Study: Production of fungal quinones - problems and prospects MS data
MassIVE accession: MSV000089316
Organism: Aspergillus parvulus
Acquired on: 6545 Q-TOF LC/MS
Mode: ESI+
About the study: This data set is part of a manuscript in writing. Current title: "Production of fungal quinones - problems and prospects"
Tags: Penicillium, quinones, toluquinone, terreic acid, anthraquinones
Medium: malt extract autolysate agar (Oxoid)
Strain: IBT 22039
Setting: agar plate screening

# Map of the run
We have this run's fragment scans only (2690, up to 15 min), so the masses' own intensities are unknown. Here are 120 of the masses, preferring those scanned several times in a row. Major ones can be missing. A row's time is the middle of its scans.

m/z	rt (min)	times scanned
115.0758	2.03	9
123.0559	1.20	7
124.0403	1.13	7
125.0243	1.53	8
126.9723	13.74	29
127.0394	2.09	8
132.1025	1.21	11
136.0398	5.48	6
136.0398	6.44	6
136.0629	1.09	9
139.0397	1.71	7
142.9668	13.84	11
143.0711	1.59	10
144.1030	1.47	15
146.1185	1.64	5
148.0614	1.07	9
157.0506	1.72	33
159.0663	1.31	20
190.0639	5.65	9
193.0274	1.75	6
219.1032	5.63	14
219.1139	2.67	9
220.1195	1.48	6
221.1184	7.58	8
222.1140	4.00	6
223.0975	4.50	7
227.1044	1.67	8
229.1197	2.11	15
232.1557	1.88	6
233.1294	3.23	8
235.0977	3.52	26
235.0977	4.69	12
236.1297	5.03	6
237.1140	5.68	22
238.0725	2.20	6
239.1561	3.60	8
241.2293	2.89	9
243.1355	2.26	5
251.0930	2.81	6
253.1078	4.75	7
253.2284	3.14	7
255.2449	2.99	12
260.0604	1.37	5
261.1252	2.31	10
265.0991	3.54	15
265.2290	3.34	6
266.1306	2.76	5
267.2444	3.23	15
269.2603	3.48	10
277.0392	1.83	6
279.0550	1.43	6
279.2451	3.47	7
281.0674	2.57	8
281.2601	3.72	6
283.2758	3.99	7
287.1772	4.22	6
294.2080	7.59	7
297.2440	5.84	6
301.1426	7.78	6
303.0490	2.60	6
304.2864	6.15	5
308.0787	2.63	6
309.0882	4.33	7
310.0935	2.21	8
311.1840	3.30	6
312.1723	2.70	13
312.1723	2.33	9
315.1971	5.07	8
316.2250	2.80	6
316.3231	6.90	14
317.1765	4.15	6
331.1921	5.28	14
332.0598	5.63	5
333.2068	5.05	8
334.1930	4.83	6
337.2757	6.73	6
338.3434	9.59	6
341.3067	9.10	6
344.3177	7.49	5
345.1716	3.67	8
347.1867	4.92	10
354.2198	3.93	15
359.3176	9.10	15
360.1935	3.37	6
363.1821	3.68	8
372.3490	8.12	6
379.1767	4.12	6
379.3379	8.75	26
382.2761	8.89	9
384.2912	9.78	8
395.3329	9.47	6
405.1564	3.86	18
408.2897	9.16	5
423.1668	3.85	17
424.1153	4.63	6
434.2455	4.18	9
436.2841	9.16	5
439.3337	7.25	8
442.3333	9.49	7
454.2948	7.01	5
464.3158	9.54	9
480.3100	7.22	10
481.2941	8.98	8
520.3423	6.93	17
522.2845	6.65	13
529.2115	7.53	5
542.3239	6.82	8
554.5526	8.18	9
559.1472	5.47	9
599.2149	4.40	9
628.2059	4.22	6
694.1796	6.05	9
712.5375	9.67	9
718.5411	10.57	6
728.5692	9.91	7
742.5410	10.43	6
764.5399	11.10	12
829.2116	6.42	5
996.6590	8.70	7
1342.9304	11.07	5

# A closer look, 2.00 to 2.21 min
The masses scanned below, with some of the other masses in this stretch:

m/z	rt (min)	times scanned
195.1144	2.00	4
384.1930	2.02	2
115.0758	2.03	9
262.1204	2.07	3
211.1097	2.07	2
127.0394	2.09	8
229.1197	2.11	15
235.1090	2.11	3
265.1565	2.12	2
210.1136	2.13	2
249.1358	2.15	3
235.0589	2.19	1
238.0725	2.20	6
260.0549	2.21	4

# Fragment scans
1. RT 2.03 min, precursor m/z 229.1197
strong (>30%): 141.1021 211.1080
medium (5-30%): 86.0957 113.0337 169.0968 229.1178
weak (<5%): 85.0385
Likely formula C10H16N2O4 ([M+H]+, ion C10H17N2O4+).

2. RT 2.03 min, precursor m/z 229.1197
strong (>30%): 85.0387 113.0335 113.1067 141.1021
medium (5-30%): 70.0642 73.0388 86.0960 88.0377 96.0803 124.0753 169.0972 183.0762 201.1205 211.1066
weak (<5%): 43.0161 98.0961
Likely formula C10H16N2O4 ([M+H]+, ion C10H17N2O4+). (p = 0.97).
Annotated peaks:
211.1066 C10H15N2O3+ (loss of H2O)
183.0762 C8H11N2O3+ (loss of C2H6O)
141.1021 C7H13N2O+ (loss of C3H4O3)
124.0753 C7H10NO+
113.1067 C6H13N2+
113.0335 C4H5N2O2+
98.0961 C6H12N+
96.0803 C6H10N+
88.0377 C3H6NO2+
86.0960 C5H12N+
85.0387 C3H5N2O+
73.0388 C2H5N2O+
70.0642 C4H8N+
Chance of each structure for C10H16N2O4 [M+H]+:
2-(5-butan-2-yl-3,6-dioxopiperazin-2-yl)acetic acid, CCC(C)C1NC(=O)C(CC(=O)O)NC1=O (in silico) (0.10)
CC(C)CC1NC(=O)C(CC(=O)O)NC1=O (0.09)
something else (0.81)

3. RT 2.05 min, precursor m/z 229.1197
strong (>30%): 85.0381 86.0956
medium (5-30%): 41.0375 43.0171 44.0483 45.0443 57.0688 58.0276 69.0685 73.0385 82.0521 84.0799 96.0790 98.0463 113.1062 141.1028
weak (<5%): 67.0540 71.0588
Likely formula C10H16N2O4 ([M+H]+, ion C10H17N2O4+). (p = 0.97).
Annotated peaks:
113.1062 C6H13N2+
86.0956 C5H12N+
85.0381 C3H5N2O+
84.0799 C5H10N+
73.0385 C2H5N2O+
69.0685 C5H9+
67.0540 C5H7+
58.0276 C2H4NO+
57.0688 C4H9+
44.0483 C2H6N+
43.0171 C2H3O+
41.0375 C3H5+
Chance of each structure for C10H16N2O4 [M+H]+:
CC(C)CC1NC(=O)C(CC(=O)O)NC1=O (0.14)
something else (0.86)

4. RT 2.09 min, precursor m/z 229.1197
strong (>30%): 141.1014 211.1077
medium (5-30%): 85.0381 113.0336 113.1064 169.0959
Likely formula C10H16N2O4 ([M+H]+, ion C10H17N2O4+). (p = 0.94).
Annotated peaks:
211.1077 C10H15N2O3+ (loss of H2O)
169.0959 C8H13N2O2+ (loss of C2H4O2)
141.1014 C7H13N2O+ (loss of C3H4O3)
113.1064 C6H13N2+
113.0336 C4H5N2O2+
85.0381 C3H5N2O+
Chance of each structure for C10H16N2O4 [M+H]+:
CC(C)CC1NC(=O)C(CC(=O)O)NC1=O (0.17)
2-(5-butan-2-yl-3,6-dioxopiperazin-2-yl)acetic acid, CCC(C)C1NC(=O)C(CC(=O)O)NC1=O (in silico) (0.04)
something else (0.79)

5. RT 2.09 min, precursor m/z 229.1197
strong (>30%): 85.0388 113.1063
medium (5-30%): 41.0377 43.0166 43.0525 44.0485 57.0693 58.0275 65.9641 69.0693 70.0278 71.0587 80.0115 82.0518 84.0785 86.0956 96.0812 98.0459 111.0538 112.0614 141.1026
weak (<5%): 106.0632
Likely formula C10H16N2O4 ([M+H]+, ion C10H17N2O4+). (p = 0.96).
Annotated peaks:
113.1063 C6H13N2+
111.0538 C5H7N2O+
96.0812 C6H10N+
86.0956 C5H12N+
85.0388 C3H5N2O+
70.0278 C3H4NO+
69.0693 C5H9+
58.0275 C2H4NO+
57.0693 C4H9+
44.0485 C2H6N+
43.0166 C2H3O+
41.0377 C3H5+
Chance of each structure for C10H16N2O4 [M+H]+:
CC(C)CC1NC(=O)C(CC(=O)O)NC1=O (0.14)
something else (0.86)

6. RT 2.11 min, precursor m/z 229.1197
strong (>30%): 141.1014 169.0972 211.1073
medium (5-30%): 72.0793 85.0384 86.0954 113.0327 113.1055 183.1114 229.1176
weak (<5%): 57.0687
Likely formula C10H16N2O4 ([M+H]+, ion C10H17N2O4+). (p = 0.95). Class: Carboxylic acids and derivatives.
Annotated peaks:
229.1176 C10H17N2O4+ precursor
211.1073 C10H15N2O3+ (loss of H2O)
183.1114 C9H15N2O2+ (loss of CH2O2)
169.0972 C8H13N2O2+ (loss of C2H4O2)
141.1014 C7H13N2O+ (loss of C3H4O3)
113.1055 C6H13N2+
86.0954 C5H12N+
85.0384 C3H5N2O+
72.0793 C4H10N+
57.0687 C4H9+
Chance of each structure for C10H16N2O4 [M+H]+:
CC(C)CC1NC(=O)C(CC(=O)O)NC1=O (0.17)
2-(5-butan-2-yl-3,6-dioxopiperazin-2-yl)acetic acid, CCC(C)C1NC(=O)C(CC(=O)O)NC1=O (in silico) (0.04)
something else (0.79)

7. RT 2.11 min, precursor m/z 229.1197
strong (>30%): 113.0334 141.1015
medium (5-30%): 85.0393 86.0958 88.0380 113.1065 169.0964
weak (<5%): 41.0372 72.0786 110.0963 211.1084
Likely formula C10H16N2O4 ([M+H]+, ion C10H17N2O4+). (p = 0.96).
Annotated peaks:
169.0964 C8H13N2O2+ (loss of C2H4O2)
141.1015 C7H13N2O+ (loss of C3H4O3)
113.1065 C6H13N2+
113.0334 C4H5N2O2+
110.0963 C7H12N+
88.0380 C3H6NO2+
86.0958 C5H12N+
85.0393 C3H5N2O+
41.0372 C3H5+
Chance of each structure for C10H16N2O4 [M+H]+:
2-(5-butan-2-yl-3,6-dioxopiperazin-2-yl)acetic acid, CCC(C)C1NC(=O)C(CC(=O)O)NC1=O (in silico) (0.10)
CC(C)CC1NC(=O)C(CC(=O)O)NC1=O (0.09)
something else (0.81)

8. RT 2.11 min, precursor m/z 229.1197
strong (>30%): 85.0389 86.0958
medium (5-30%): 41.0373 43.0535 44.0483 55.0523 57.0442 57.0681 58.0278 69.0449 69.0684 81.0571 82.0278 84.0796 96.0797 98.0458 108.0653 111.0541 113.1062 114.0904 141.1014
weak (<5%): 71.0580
Likely formula C10H16N2O4 ([M+H]+, ion C10H17N2O4+). (p = 0.96).
Annotated peaks:
141.1014 C7H13N2O+ (loss of C3H4O3)
114.0904 C6H12NO+
113.1062 C6H13N2+
111.0541 C5H7N2O+
108.0653 C3H10NO3+
96.0797 C6H10N+
86.0958 C5H12N+
85.0389 C3H5N2O+
84.0796 C5H10N+
82.0278 C4H4NO+
69.0684 C5H9+
69.0449 C3H5N2+
58.0278 C2H4NO+
57.0442 C2H5N2+
44.0483 C2H6N+
43.0535 C3H7+
41.0373 C3H5+
Chance of each structure for C10H16N2O4 [M+H]+:
CC(C)CC1NC(=O)C(CC(=O)O)NC1=O (0.14)
something else (0.86)

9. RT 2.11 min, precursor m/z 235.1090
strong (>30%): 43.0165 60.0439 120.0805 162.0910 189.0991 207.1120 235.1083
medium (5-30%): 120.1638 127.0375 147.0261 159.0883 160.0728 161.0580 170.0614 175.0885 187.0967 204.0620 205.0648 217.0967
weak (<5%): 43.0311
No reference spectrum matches. Tentative formulas, best first: C12H15N2O3+ 0.92. Top candidate: [M+H]+ of C12H14N2O3. Assuming C12H15N2O3+: fragments: 217.0967 C12H13N2O2+, 207.1120 C11H15N2O2+, 162.0910 C10H12NO+, 161.0580 C10H9O2+, 127.0375 C6H7O3+, 120.0805 C8H10N+, 60.0439 C2H6NO+, 43.0165 C2H3O+. Precursor loses H2O to 217.0967, CO to 207.1120.

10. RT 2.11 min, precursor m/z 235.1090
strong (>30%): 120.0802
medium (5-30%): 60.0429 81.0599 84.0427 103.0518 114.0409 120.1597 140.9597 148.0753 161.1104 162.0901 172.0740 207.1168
Likely formula C12H14N2O3 ([M+H]+, ion C12H15N2O3+). (p = 0.96). Class: Carboxylic acids and derivatives.
Annotated peaks:
172.0740 C11H10NO+ (loss of CH5NO2)
162.0901 C10H12NO+ (loss of C2H3NO2)
148.0753 C9H10NO+ (loss of C3H5NO2)
120.0802 C8H10N+
Chance of each structure for C12H14N2O3 [M+H]+:
CYCLO(-PHE-SER), O=C1NC(Cc2ccccc2)C(=O)NC1CO (0.12)
something else (0.88)

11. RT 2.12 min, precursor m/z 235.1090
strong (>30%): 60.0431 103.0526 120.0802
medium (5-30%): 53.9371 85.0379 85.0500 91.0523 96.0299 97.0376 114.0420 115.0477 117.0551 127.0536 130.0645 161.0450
Likely formula C12H14N2O3 ([M+H]+, ion C12H15N2O3+). This scan alone may not settle the call. (p = 0.90).
Annotated peaks:
130.0645 C9H8N+
127.0536 C10H7+
120.0802 C8H10N+
103.0526 C8H7+
60.0431 C2H6NO+
Chance of each structure for C12H14N2O3 [M+H]+:
CYCLO(-PHE-SER), O=C1NC(Cc2ccccc2)C(=O)NC1CO (0.11)
something else (0.89)

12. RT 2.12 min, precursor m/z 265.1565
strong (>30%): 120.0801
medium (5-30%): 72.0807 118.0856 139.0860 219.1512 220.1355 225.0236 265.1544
[M+H]+ of C14H20N2O3; probably Phenylalanylvaline, CC(C)C(NC(=O)C(N)Cc1ccccc1)C(=O)O or a near isomer. (p = 0.78). Class: Carboxylic acids and derivatives.
Annotated peaks:
265.1544 C14H21N2O3+ precursor
139.0860 C7H11N2O+
120.0801 C8H10N+
118.0856 C5H12NO2+
72.0807 C4H10N+

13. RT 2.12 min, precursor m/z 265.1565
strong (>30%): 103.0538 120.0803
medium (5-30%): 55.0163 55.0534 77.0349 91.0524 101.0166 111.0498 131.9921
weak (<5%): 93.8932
[M+H]+ of C14H20N2O3; probably Phenylalanylvaline, CC(C)C(NC(=O)C(N)Cc1ccccc1)C(=O)O or a near isomer. This scan alone may not settle the call. (p = 0.75).
Annotated peaks:
120.0803 C8H10N+
103.0538 C8H7+
55.0534 C4H7+

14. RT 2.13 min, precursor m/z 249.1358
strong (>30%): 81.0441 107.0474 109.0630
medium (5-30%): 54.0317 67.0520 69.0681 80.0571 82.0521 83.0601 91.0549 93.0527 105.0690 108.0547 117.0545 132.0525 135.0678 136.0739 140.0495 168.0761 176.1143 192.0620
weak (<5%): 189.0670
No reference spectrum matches. Tentative formulas, best first: C12H17N4O2+ 0.32. Fragments with one fitting formula: 105.0690 C8H9+, 83.0601 C4H7N2+, 81.0441 C4H5N2+.

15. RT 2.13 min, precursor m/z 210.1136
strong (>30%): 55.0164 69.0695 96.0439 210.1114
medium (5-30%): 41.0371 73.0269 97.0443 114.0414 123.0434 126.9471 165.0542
Likely formula C11H15NO3 ([M+H]+, ion C11H16NO3+). (p = 0.70).
Annotated peaks:
210.1114 C11H16NO3+ precursor
165.0542 C9H9O3+ (loss of C2H7N)
123.0434 C7H7O2+ (loss of C4H9NO)
96.0439 C5H6NO+
73.0269 C3H5O2+
69.0695 C5H9+
Chance of each structure for C11H15NO3 [M+H]+:
6-(4-oxo-1-pyridinyl)hexanoic acid, O=C(O)CCCCCn1ccc(=O)cc1 (0.29)
6-pyridin-4-yloxyhexanoic acid, O=C(O)CCCCCOc1ccncc1 (0.13)
2-(3-hydroxypyridin-1-ium-1-yl)-4-methylpentanoate, CC(C)CC(C(=O)[O-])[n+]1cccc(O)c1 (0.05)
6-pyridin-3-yloxyhexanoic acid, O=C(O)CCCCCOc1cccnc1 (0.04)
something else (0.49)

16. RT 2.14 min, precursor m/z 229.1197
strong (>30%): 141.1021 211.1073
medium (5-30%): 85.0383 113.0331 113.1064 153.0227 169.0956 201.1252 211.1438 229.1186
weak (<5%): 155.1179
Likely formula C10H16N2O4 ([M+H]+, ion C10H17N2O4+). (p = 0.94). Class: Carboxylic acids and derivatives.
Annotated peaks:
229.1186 C10H17N2O4+ precursor
211.1073 C10H15N2O3+ (loss of H2O)
169.0956 C8H13N2O2+ (loss of C2H4O2)
155.1179 C8H15N2O+ (loss of C2H2O3)
141.1021 C7H13N2O+ (loss of C3H4O3)
113.1064 C6H13N2+
113.0331 C4H5N2O2+
85.0383 C3H5N2O+
Chance of each structure for C10H16N2O4 [M+H]+:
CC(C)CC1NC(=O)C(CC(=O)O)NC1=O (0.17)
2-(5-butan-2-yl-3,6-dioxopiperazin-2-yl)acetic acid, CCC(C)C1NC(=O)C(CC(=O)O)NC1=O (in silico) (0.04)
something else (0.79)

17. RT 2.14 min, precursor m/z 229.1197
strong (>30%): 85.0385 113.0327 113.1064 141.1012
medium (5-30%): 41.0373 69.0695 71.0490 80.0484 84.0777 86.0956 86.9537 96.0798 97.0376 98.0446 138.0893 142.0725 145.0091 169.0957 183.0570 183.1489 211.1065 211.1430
Likely formula C10H16N2O4 ([M+H]+, ion C10H17N2O4+). (p = 0.94).
Annotated peaks:
211.1065 C10H15N2O3+ (loss of H2O)
169.0957 C8H13N2O2+ (loss of C2H4O2)
141.1012 C7H13N2O+ (loss of C3H4O3)
113.1064 C6H13N2+
96.0798 C6H10N+
86.0956 C5H12N+
85.0385 C3H5N2O+
80.0484 C5H6N+
71.0490 C4H7O+
69.0695 C5H9+
41.0373 C3H5+
Chance of each structure for C10H16N2O4 [M+H]+:
2-(5-butan-2-yl-3,6-dioxopiperazin-2-yl)acetic acid, CCC(C)C1NC(=O)C(CC(=O)O)NC1=O (in silico) (0.10)
CC(C)CC1NC(=O)C(CC(=O)O)NC1=O (0.09)
something else (0.81)

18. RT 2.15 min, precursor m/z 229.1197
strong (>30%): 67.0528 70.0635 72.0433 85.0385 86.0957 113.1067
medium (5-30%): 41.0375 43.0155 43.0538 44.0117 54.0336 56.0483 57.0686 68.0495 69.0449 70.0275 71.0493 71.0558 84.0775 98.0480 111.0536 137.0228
Likely formula C10H16N2O4 ([M+H]+, ion C10H17N2O4+). This scan alone may not settle the call. (p = 0.92).
Annotated peaks:
137.0228 C7H5O3+
113.1067 C6H13N2+
111.0536 C5H7N2O+
86.0957 C5H12N+
85.0385 C3H5N2O+
72.0433 C3H6NO+
71.0493 C4H7O+
70.0275 C3H4NO+
69.0449 C3H5N2+
68.0495 C4H6N+
67.0528 C5H7+
57.0686 C4H9+
56.0483 C3H6N+
54.0336 C3H4N+
43.0538 C3H7+
41.0375 C3H5+
Chance of each structure for C10H16N2O4 [M+H]+:
2-(5-butan-2-yl-3,6-dioxopiperazin-2-yl)acetic acid, CCC(C)C1NC(=O)C(CC(=O)O)NC1=O (in silico) (0.09)
CC(C)CC1NC(=O)C(CC(=O)O)NC1=O (0.08)
something else (0.83)

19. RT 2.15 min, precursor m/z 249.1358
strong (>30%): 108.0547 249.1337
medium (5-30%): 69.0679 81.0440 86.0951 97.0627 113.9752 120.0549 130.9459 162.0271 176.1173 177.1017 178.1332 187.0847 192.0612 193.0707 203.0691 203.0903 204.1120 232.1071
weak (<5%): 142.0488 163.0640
Tentative composition C12H17N4O2+. (p = 0.57).
Annotated peaks:
249.1337 C12H17N4O2+ precursor
232.1071 C12H14N3O2+ (loss of NH3)
204.1120 C11H14N3O+ (loss of CH3NO)
203.0903 C10H11N4O+ (loss of C2H6O)
193.0707 C8H9N4O2+ (loss of C4H8)
187.0847 C11H11N2O+ (loss of CH6N2O)
178.1332 C10H16N3+ (loss of C2HNO2)
177.1017 C10H13N2O+ (loss of C2H4N2O)
176.1173 C10H14N3+ (loss of C2H3NO2)
120.0549 C6H6N3+
108.0547 C5H6N3+
86.0951 C5H12N+
81.0440 C4H5N2+
Chance of each structure for C12H16N4O2 [M+H]+:
JBIR-74, CCC(C)C1NC(=O)C(=Cc2cnc[nH]2)NC1=O (0.20)
something else (0.80)

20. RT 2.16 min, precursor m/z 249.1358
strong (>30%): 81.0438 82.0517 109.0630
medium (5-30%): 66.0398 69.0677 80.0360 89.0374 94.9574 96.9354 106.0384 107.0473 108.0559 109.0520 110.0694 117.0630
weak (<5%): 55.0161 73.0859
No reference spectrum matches. Tentative formulas, best first: C12H17N4O2+ 0.46. Fragments with one fitting formula: 89.0374 C7H5+, 81.0438 C4H5N2+.

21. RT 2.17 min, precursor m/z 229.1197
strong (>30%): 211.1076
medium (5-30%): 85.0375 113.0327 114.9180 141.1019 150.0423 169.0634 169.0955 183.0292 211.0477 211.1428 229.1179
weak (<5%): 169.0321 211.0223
Likely formula C10H16N2O4 ([M+H]+, ion C10H17N2O4+). (p = 0.92). Class: Carboxylic acids and derivatives. This scan alone may not settle the call.
Annotated peaks:
229.1179 C10H17N2O4+ precursor
211.1076 C10H15N2O3+ (loss of H2O)
169.0955 C8H13N2O2+ (loss of C2H4O2)
141.1019 C7H13N2O+ (loss of C3H4O3)
Chance of each structure for C10H16N2O4 [M+H]+:
2-(5-butan-2-yl-3,6-dioxopiperazin-2-yl)acetic acid, CCC(C)C1NC(=O)C(CC(=O)O)NC1=O (in silico) (0.09)
CC(C)CC1NC(=O)C(CC(=O)O)NC1=O (0.08)
something else (0.83)

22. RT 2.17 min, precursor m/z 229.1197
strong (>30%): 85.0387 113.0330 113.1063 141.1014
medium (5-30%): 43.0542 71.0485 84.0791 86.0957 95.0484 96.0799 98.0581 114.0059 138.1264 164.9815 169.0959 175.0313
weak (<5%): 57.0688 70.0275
Likely formula C10H16N2O4 ([M+H]+, ion C10H17N2O4+). (p = 0.94).
Annotated peaks:
169.0959 C8H13N2O2+ (loss of C2H4O2)
141.1014 C7H13N2O+ (loss of C3H4O3)
138.1264 C9H16N+ (loss of CHNO4)
113.1063 C6H13N2+
113.0330 C4H5N2O2+
96.0799 C6H10N+
95.0484 C6H7O+
86.0957 C5H12N+
85.0387 C3H5N2O+
71.0485 C4H7O+
70.0275 C3H4NO+
57.0688 C4H9+
43.0542 C3H7+
Chance of each structure for C10H16N2O4 [M+H]+:
2-(5-butan-2-yl-3,6-dioxopiperazin-2-yl)acetic acid, CCC(C)C1NC(=O)C(CC(=O)O)NC1=O (in silico) (0.10)
CC(C)CC1NC(=O)C(CC(=O)O)NC1=O (0.09)
something else (0.81)

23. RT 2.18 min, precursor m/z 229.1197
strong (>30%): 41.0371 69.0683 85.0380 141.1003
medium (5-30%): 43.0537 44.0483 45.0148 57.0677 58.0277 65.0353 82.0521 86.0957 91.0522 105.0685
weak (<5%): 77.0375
Ion formula C10H17N2O4+; adduct and structure open. This scan alone may not settle the call.

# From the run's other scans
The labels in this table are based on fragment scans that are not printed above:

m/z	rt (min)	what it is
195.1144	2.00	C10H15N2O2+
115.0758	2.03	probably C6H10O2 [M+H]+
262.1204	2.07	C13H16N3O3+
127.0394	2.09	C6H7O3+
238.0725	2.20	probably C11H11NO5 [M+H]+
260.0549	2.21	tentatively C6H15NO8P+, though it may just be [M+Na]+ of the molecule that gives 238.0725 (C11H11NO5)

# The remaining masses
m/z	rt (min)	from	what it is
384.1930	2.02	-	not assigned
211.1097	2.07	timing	probably [M+H-H2O]+ of the molecule that gives 229.1197 (C10H16N2O4)
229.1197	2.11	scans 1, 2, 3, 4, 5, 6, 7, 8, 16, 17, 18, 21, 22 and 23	probably C10H16N2O4 [M+H]+
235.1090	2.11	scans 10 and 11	probably C12H14N2O3 [M+H]+
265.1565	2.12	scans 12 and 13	likely Phenylalanylvaline or an isomer, C14H20N2O3 [M+H]+
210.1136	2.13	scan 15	probably C11H15NO3 [M+H]+
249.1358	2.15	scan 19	tentatively C12H17N4O2+
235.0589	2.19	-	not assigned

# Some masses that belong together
- At 2.11 min, 2 masses probably come from one molecule, C10H16N2O4: 229.1197 [M+H]+ and 211.1097 [M+H-H2O]+.